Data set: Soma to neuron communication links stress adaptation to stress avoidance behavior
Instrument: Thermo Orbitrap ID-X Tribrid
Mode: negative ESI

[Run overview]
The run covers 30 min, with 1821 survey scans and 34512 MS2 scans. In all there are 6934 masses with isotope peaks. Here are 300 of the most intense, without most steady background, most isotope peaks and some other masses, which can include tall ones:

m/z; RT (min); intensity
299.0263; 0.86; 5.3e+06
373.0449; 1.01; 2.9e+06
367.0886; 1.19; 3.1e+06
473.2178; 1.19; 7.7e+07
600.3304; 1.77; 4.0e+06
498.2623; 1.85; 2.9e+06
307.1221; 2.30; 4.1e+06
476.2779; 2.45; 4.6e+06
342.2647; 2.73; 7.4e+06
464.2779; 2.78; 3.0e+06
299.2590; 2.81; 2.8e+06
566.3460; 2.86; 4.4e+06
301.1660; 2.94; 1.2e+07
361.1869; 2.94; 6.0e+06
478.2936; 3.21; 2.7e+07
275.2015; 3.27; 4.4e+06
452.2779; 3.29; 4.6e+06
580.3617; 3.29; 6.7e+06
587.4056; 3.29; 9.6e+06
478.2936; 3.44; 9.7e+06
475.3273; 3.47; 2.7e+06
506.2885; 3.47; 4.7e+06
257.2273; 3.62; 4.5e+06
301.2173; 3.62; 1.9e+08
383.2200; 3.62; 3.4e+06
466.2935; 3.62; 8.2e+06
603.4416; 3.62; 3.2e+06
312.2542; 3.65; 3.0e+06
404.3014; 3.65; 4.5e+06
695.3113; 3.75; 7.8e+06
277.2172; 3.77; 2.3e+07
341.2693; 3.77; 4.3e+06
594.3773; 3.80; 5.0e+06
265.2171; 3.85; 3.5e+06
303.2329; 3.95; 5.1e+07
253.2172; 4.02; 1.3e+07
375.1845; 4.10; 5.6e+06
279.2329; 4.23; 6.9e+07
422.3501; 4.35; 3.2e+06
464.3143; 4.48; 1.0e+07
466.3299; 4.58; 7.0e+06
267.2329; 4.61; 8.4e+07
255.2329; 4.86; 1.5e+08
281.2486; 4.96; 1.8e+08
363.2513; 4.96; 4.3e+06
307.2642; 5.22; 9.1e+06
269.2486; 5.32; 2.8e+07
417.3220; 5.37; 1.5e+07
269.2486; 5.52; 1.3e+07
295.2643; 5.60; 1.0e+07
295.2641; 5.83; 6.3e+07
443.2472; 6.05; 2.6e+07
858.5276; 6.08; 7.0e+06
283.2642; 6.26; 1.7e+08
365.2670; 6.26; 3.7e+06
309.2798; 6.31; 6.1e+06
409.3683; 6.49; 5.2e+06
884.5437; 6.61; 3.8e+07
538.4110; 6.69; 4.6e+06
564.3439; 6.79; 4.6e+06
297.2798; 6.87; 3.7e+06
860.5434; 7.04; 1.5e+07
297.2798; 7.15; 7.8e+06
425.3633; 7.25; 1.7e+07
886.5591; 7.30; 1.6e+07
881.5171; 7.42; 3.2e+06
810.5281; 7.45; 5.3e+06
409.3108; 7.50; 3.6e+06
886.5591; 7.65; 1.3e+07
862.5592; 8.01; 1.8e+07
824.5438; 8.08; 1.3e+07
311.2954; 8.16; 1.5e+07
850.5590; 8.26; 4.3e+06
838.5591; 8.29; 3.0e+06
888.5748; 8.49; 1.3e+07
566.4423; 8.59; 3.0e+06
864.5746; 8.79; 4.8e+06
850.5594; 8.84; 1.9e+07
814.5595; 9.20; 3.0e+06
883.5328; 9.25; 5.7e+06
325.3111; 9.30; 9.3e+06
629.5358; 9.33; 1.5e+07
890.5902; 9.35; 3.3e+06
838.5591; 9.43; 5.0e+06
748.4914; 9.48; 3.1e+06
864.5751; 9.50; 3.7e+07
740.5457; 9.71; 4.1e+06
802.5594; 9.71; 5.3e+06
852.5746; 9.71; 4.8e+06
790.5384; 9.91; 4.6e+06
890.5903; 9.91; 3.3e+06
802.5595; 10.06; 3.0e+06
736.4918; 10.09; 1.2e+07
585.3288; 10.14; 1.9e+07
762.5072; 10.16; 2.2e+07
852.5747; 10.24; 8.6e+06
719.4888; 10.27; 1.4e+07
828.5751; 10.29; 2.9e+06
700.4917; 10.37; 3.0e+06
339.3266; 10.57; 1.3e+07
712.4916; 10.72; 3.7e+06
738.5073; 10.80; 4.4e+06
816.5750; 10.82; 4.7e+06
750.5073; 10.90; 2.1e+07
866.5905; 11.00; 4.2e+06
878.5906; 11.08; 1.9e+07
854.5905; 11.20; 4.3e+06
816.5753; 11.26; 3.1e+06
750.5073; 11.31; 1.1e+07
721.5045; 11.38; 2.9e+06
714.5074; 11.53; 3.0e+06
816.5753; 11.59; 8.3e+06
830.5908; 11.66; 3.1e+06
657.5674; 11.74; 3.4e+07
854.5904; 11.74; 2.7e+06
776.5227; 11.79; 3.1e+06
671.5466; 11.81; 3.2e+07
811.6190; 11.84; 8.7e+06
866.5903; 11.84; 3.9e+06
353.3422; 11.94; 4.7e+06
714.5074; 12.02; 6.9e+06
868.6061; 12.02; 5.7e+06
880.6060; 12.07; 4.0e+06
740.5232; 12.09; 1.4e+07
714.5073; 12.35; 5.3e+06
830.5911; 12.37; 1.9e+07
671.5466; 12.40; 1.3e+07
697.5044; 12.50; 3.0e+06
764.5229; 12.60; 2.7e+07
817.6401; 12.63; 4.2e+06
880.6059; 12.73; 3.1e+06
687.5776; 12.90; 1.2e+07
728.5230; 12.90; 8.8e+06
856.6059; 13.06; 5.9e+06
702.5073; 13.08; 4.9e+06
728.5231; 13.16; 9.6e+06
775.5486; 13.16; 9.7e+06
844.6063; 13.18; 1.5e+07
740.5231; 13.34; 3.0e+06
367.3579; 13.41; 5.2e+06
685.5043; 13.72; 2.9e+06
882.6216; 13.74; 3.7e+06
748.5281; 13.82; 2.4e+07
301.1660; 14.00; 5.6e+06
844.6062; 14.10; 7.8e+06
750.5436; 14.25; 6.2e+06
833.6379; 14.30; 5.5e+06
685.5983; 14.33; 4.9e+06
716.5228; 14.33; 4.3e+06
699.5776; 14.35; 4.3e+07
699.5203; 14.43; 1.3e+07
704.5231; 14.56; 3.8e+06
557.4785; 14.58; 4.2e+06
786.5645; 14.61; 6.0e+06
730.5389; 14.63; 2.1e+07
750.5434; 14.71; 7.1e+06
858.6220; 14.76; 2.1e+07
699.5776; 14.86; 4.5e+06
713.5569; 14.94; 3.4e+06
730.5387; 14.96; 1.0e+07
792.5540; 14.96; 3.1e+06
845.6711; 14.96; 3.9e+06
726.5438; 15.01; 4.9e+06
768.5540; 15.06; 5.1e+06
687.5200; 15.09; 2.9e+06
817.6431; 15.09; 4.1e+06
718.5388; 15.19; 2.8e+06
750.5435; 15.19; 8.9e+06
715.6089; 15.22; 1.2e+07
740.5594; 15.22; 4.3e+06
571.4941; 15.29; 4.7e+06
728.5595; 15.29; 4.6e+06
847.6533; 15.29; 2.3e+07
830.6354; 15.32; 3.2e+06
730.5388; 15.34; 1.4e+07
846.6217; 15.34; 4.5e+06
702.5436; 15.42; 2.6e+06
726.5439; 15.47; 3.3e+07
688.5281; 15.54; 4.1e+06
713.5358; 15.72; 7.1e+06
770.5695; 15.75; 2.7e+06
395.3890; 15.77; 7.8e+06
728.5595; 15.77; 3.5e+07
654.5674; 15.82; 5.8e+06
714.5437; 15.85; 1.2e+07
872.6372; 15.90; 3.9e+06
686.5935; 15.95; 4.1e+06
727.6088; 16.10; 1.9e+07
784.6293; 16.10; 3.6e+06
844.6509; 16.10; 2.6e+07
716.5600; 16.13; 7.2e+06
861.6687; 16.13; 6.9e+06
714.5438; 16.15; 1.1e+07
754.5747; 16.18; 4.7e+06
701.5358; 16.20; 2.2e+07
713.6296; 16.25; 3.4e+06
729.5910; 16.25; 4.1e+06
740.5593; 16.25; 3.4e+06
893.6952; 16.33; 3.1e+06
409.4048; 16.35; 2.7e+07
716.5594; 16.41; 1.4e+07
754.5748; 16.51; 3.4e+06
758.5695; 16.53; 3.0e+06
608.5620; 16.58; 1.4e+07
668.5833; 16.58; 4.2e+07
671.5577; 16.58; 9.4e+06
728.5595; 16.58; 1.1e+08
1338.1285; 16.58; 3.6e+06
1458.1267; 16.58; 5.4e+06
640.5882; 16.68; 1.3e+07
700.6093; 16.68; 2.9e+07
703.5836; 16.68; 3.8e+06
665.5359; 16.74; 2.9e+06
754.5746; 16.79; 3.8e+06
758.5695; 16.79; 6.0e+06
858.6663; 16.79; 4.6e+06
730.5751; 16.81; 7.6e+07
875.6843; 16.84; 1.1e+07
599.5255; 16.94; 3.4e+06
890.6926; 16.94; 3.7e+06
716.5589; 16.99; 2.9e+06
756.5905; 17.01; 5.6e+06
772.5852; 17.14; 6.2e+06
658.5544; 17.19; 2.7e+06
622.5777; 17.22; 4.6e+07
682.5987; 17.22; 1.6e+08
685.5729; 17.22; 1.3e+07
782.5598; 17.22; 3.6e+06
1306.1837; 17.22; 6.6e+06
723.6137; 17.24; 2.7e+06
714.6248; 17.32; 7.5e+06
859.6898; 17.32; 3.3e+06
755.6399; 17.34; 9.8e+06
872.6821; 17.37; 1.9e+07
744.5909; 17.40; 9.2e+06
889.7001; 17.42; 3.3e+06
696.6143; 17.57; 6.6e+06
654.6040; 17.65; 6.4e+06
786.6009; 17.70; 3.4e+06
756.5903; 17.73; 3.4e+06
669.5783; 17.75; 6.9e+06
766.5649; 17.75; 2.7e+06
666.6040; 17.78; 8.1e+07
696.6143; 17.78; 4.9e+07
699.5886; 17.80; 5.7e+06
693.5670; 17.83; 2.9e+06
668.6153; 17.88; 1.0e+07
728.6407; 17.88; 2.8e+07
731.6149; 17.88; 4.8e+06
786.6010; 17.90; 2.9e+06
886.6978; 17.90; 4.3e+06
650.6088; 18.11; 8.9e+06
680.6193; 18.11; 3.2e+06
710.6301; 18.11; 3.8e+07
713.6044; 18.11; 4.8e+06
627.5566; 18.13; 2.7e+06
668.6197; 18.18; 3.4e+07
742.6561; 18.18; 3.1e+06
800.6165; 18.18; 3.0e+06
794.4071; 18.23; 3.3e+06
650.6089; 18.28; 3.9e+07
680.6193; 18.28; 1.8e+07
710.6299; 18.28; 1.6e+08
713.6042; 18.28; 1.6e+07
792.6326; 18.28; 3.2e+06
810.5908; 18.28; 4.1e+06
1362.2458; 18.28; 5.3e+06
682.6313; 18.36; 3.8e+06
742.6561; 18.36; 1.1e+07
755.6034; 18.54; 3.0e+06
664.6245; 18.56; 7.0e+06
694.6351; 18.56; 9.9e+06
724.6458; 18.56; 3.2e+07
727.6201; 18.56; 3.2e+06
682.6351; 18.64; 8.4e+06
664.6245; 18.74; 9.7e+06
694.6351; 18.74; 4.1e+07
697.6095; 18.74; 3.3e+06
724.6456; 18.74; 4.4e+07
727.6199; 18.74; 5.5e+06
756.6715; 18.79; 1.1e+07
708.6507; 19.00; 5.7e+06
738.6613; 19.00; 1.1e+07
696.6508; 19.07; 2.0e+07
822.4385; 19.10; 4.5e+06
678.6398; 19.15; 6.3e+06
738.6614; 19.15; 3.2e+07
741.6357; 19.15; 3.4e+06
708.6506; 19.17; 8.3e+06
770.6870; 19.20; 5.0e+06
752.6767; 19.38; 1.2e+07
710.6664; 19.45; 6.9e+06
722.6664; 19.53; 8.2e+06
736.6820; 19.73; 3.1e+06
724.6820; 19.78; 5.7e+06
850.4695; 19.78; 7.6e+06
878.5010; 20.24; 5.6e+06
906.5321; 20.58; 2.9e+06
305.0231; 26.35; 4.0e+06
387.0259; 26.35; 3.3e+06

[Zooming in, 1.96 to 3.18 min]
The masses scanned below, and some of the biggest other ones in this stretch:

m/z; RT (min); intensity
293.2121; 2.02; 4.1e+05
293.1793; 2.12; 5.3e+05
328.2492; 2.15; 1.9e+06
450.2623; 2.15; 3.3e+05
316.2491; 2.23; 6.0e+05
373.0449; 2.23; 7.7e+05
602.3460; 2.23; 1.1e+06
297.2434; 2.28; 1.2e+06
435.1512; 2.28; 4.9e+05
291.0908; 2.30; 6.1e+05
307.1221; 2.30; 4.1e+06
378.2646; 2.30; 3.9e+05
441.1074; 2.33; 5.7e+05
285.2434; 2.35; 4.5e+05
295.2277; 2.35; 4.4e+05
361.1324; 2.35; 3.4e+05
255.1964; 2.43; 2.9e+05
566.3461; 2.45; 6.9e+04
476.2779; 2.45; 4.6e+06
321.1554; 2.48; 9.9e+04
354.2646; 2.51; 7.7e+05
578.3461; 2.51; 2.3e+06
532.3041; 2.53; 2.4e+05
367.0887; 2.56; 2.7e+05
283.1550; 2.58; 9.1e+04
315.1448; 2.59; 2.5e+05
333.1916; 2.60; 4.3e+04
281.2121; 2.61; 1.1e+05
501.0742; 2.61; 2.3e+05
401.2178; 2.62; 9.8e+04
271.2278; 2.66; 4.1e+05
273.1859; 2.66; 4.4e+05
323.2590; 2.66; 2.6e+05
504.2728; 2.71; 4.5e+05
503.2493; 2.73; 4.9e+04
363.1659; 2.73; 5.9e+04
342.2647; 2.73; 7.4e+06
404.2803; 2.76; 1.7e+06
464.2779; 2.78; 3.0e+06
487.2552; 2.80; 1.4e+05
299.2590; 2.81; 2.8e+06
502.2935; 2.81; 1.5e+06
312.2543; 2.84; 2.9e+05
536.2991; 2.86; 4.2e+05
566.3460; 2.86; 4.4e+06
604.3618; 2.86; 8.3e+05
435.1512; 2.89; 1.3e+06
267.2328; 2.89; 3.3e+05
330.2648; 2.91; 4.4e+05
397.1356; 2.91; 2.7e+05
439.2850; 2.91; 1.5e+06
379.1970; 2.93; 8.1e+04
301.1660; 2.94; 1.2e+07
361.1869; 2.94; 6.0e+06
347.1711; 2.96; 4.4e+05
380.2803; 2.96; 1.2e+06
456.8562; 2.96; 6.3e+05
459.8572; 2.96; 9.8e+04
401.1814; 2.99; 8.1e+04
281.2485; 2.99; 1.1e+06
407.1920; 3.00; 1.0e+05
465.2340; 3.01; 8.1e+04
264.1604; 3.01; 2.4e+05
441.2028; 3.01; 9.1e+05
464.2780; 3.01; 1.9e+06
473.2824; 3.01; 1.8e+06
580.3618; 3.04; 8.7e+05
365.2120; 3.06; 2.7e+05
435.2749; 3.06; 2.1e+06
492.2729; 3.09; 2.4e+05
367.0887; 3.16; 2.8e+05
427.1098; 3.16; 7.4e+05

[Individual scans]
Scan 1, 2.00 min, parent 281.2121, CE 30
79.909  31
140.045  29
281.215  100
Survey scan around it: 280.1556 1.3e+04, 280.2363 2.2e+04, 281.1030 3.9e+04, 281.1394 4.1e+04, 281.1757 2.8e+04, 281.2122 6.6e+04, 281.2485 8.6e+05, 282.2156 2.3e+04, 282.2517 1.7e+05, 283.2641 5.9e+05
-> Ion formula probably C17H29O3-. This ion alone may not settle the call. The spectrum may be mixed.

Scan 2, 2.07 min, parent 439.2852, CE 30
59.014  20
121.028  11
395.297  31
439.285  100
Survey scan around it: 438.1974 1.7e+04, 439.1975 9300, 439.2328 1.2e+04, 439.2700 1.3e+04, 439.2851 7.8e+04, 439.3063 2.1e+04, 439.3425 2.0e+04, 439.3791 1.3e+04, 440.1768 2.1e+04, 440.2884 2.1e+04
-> Ion formula probably C28H39O4-. The spectrum may be mixed.

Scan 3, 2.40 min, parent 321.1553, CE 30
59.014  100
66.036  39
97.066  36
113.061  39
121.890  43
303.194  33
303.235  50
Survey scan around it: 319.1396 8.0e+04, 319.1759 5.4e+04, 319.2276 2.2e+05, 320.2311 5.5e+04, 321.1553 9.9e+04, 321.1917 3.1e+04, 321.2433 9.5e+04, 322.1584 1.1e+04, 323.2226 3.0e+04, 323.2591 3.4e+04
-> The ion is C14H25O8-.
Peaks:
- 59.014: C2H3O2-
- 97.066: C6H9O-
- 113.061: C6H9O2-

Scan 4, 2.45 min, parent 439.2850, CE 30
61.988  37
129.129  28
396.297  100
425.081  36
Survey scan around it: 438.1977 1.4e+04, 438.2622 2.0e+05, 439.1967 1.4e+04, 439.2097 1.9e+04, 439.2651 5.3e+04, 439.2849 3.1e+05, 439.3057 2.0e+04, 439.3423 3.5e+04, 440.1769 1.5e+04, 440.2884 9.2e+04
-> The ion is C28H39O4-. This scan alone may not settle the call. Some main peaks are unassigned, so the spectrum may be mixed.

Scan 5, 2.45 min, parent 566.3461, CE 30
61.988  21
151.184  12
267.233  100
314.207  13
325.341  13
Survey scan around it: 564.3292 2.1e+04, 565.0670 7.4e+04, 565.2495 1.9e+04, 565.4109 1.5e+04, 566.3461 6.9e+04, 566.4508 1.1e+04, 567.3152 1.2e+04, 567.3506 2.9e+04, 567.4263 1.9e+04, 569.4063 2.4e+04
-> The ion is C27H53NO9P-. Class: Glycerophospholipids. This scan alone may not settle the call.
Peaks:
- 267.233: C17H31O2-

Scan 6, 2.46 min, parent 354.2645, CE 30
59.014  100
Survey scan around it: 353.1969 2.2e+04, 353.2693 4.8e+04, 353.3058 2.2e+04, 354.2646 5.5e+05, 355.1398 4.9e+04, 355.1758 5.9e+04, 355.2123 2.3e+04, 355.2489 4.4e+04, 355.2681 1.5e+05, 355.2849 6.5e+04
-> The ion is C20H36NO4-.
Peaks:
- 59.014: C2H3O2-

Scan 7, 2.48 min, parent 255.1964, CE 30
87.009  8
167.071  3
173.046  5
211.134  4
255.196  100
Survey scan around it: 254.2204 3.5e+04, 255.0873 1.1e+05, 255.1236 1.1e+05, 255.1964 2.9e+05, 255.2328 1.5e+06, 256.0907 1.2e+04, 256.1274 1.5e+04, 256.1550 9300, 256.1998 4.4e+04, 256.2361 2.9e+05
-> The ion is C15H27O3-.
Peaks:
- 87.009: C3H3O3-
- 211.134: C12H19O3-
- 255.196: C15H27O3- precursor

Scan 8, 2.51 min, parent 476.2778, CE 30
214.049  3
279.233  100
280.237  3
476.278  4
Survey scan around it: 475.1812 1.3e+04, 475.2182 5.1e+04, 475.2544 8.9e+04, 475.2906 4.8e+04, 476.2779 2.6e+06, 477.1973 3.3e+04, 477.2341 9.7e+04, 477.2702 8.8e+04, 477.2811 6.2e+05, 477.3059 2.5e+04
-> Level 3: LPE 18:2 | C23H44NO7P | [M-H]-. The chain is known only by its carbons and double bonds.
Peaks:
- 279.233: C18H31O2-
- 476.278: C23H43NO7P- precursor

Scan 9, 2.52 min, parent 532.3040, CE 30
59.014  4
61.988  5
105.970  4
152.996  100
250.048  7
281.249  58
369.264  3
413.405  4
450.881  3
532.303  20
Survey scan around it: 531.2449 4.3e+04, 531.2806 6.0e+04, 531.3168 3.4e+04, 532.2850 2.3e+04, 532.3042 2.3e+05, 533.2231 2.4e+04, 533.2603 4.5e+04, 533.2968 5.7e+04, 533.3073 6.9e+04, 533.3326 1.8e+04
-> Ion formula probably C26H47NO8P-. Class: Glycerophospholipids.
Peaks:
- 59.014: C2H3O2-
- 152.996: C3H6O5P-
- 250.048: C8H13NO6P-
- 281.249: C18H33O2-
- 532.303: C26H47NO8P- precursor

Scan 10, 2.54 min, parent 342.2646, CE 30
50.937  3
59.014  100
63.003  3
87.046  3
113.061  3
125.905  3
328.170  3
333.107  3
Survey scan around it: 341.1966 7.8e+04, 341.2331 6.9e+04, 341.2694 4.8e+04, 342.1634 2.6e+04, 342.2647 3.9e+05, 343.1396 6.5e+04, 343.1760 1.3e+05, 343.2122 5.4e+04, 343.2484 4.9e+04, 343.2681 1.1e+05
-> The ion is C19H36NO4-.
Peaks:
- 59.014: C2H3O2-

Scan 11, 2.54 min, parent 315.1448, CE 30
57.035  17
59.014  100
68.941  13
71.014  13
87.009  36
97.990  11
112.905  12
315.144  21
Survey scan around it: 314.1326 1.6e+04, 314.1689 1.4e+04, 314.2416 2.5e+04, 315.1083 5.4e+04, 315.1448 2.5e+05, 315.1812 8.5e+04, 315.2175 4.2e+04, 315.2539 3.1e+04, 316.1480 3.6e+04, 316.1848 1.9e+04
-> Ion formula probably C15H23O7-.
Peaks:
- 57.035: C3H5O-
- 59.014: C2H3O2-
- 71.014: C3H3O2-
- 87.009: C3H3O3-
- 315.144: C15H23O7- precursor

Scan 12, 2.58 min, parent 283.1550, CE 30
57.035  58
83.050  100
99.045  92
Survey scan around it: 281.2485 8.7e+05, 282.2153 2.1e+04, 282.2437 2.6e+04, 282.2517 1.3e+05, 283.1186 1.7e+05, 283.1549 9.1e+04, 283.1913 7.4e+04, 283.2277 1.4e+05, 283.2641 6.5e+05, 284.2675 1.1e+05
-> The ion is C15H23O5-.
Peaks:
- 57.035: C3H5O-
- 83.050: C5H7O-
- 99.045: C5H7O2-

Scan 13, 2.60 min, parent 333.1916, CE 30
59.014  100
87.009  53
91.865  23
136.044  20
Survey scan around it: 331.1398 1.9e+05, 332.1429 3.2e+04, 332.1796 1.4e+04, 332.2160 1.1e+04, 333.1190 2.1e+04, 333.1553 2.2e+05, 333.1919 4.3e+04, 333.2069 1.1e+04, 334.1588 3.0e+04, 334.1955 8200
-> The ion is C16H29O7-.
Peaks:
- 59.014: C2H3O2-
- 87.009: C3H3O3-

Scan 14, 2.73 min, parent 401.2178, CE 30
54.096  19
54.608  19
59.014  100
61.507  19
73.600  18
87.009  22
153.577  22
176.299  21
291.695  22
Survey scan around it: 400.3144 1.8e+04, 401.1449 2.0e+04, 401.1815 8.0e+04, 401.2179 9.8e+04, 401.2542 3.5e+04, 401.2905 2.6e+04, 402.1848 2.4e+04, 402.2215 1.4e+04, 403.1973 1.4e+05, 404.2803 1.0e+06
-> The ion is C20H33O8-. Some main peaks are unassigned, so the spectrum may be mixed. The spectrum may be mixed.

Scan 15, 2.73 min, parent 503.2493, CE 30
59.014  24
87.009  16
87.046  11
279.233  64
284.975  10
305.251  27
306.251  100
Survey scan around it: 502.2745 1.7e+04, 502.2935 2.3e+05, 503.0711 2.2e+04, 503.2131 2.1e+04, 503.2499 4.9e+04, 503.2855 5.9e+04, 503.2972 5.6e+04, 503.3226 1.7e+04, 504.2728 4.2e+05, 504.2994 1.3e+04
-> Not annotated. The spectrum may be mixed.

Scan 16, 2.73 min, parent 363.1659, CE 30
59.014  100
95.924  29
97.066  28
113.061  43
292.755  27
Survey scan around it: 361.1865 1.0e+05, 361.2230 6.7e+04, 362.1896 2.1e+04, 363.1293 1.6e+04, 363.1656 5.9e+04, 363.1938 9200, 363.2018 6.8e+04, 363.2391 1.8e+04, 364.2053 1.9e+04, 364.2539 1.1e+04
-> Ion formula probably C16H27O9-. The spectrum may be mixed.
Peaks:
- 59.014: C2H3O2-
- 97.066: C6H9O-
- 113.061: C6H9O2-

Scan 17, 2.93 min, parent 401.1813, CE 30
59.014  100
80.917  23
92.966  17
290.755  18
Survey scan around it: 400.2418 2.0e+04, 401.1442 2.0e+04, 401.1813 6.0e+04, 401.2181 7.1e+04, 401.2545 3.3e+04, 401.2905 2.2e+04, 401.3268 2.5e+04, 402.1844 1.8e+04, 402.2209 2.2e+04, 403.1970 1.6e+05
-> Ion formula probably C19H29O9-. The spectrum may be mixed.
Peaks:
- 59.014: C2H3O2-

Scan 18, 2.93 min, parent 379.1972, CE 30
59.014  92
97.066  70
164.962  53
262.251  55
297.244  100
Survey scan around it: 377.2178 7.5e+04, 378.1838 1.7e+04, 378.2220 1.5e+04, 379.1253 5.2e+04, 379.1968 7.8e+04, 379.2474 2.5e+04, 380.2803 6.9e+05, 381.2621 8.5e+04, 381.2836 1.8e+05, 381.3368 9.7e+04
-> Ion formula probably C17H31O9-. This scan alone may not settle the call.

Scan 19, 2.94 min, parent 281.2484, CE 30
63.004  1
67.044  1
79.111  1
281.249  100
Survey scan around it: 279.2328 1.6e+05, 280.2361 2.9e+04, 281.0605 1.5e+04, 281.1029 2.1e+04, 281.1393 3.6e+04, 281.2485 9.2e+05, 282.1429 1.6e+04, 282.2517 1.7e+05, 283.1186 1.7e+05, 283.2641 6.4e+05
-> Ion formula probably C18H33O2-. May be an in-source fragment.

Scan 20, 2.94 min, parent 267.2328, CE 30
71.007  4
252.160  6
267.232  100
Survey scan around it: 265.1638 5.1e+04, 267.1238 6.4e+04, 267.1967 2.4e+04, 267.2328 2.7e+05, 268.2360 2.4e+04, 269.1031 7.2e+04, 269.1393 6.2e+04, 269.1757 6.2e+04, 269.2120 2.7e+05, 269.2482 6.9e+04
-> Ion formula probably C17H31O2-. This scan alone may not settle the call.

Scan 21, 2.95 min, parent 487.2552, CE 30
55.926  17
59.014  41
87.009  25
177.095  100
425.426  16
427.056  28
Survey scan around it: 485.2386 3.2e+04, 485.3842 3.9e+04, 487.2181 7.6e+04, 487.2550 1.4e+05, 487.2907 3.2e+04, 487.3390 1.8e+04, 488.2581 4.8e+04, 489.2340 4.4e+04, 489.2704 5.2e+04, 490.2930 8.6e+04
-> No annotation.

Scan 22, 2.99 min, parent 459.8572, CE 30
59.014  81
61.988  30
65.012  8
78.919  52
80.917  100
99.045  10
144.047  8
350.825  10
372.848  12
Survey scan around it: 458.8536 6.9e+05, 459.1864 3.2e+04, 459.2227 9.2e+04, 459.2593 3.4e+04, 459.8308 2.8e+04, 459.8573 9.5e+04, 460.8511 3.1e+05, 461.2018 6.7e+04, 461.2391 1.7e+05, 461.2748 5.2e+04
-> Probably not a sample metabolite as such: salt cluster ion, C2H7N3O14P2NaK2-. The spectrum may be mixed.

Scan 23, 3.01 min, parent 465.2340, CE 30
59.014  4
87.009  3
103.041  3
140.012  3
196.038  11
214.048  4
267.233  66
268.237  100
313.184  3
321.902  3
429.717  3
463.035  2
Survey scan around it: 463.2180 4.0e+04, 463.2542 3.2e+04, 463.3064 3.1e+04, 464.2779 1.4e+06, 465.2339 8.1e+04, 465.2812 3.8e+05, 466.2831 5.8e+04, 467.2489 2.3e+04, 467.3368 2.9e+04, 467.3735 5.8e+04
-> Ion formula probably C21H37O11-. This ion alone may not settle the call. Some main peaks are unassigned, so the spectrum may be mixed. The spectrum may be mixed.

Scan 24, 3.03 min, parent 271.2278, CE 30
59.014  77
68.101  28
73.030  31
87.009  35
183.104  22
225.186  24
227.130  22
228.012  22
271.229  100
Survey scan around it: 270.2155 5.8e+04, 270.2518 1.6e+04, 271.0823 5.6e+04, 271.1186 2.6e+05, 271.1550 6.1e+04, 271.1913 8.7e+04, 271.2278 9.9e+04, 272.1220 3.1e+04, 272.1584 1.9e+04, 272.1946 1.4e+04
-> The ion is C16H31O3-.
Peaks:
- 59.014: C2H3O2-
- 73.030: C3H5O2-
- 87.009: C3H3O3-
- 225.186: C14H25O2-
- 271.229: C16H31O3- precursor

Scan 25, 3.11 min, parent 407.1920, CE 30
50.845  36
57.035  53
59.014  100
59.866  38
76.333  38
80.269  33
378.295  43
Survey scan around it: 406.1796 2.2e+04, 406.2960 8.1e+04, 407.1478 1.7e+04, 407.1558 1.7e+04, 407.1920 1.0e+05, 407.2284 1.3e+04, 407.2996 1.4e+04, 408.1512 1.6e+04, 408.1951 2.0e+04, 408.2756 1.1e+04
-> The ion is C18H31O10-. Some main peaks are unassigned, so the spectrum may be mixed.

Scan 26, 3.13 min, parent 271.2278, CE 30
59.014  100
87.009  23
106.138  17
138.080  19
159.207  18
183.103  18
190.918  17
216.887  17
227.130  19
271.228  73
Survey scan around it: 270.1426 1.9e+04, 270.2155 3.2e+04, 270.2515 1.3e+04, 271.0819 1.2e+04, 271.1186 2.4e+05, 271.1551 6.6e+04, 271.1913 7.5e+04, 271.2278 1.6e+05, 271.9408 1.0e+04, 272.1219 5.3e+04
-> The ion is C16H31O3-. This scan alone may not settle the call. The spectrum may be mixed.

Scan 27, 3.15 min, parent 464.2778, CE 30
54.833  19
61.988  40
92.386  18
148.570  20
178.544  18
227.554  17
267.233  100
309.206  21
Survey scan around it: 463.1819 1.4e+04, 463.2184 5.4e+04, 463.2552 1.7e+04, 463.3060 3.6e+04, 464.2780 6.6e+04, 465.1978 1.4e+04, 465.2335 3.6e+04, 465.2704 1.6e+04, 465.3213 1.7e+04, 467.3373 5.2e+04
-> Ion formula probably C22H43NO7P-. Class: Glycerophospholipids.
Peaks:
- 267.233: C17H31O2-

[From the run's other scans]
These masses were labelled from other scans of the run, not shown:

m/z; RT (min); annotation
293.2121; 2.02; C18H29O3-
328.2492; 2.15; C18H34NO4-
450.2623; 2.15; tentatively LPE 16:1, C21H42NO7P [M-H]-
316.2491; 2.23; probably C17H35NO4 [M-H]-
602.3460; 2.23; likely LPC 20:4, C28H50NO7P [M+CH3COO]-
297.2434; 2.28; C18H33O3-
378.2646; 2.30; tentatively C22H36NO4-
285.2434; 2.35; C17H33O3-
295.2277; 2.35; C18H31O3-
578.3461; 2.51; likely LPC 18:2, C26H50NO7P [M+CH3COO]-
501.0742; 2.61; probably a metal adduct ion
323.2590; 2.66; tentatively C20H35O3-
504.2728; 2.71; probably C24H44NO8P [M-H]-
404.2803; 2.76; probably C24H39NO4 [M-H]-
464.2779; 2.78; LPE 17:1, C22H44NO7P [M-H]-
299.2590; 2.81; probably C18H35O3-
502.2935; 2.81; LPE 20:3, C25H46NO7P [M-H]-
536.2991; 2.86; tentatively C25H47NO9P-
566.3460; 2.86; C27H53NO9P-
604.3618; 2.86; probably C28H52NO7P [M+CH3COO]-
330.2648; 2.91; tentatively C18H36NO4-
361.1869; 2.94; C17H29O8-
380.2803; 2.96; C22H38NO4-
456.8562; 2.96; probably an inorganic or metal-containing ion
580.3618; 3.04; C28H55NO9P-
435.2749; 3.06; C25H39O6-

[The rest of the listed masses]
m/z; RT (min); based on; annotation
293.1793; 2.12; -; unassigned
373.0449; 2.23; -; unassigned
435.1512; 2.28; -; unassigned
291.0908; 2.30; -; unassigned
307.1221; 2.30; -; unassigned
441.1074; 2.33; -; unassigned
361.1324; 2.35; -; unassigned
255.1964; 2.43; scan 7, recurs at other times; C15H27O3- (perhaps background, or a peak's tail)
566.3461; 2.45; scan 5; probably C27H53NO9P-
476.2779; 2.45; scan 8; LPE 18:2, C23H44NO7P [M-H]-
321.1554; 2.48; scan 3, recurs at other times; C14H25O8- (perhaps background, or a peak's tail)
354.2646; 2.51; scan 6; C20H36NO4-
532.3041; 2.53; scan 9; tentatively C26H47NO8P-
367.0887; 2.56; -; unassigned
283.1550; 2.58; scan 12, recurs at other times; C15H23O5- (perhaps background, or a peak's tail)
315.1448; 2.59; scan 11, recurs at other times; tentatively C15H23O7- (perhaps background, or a peak's tail)
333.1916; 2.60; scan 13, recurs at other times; C16H29O7- (perhaps background, or a peak's tail)
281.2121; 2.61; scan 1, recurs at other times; tentatively C17H29O3- (the spectrum may be mixed) (perhaps background, or a peak's tail)
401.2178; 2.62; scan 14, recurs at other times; probably C20H33O8- (the spectrum may be mixed) (perhaps background, or a peak's tail)
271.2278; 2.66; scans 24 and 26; C16H31O3-
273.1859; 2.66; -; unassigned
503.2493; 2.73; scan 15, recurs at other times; unassigned (perhaps background, or a peak's tail)
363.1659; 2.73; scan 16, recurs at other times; tentatively C16H27O9- (the spectrum may be mixed) (perhaps background, or a peak's tail)
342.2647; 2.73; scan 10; C19H36NO4-
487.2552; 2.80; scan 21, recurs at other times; unassigned (perhaps background, or a peak's tail)
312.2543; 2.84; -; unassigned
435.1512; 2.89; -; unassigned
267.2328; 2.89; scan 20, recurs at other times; tentatively C17H31O2- (perhaps background, or a peak's tail)
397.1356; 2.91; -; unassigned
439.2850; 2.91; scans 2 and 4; tentatively C28H39O4- (the spectrum may be mixed)
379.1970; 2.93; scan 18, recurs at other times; tentatively C17H31O9- (perhaps background, or a peak's tail)
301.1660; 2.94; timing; probably [M-H]- of the molecule that gives 361.1869 (C15H26O6)
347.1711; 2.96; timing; probably [M+HCOO]- of the molecule that gives 361.1869 (C15H26O6)
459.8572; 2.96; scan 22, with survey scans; probably an isotope peak of 458.8536
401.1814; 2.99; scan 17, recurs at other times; tentatively C19H29O9- (the spectrum may be mixed) (perhaps background, or a peak's tail)
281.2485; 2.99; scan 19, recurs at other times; tentatively C18H33O2- (perhaps background, or a peak's tail)
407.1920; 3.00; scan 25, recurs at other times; probably C18H31O10- (the spectrum may be mixed) (perhaps background, or a peak's tail)
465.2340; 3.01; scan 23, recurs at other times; tentatively C21H37O11- (the spectrum may be mixed) (perhaps background, or a peak's tail)
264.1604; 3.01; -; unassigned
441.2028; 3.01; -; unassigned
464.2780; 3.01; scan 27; tentatively C22H43NO7P-
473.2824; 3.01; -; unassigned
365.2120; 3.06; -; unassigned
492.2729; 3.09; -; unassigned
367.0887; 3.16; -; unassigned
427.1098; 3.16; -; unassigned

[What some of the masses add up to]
- At 2.94 min, 3 masses probably come from one molecule, C15H26O6: 361.1869 [M+CH3COO]-, 301.1660 [M-H]- and 347.1711 [M+HCOO]-.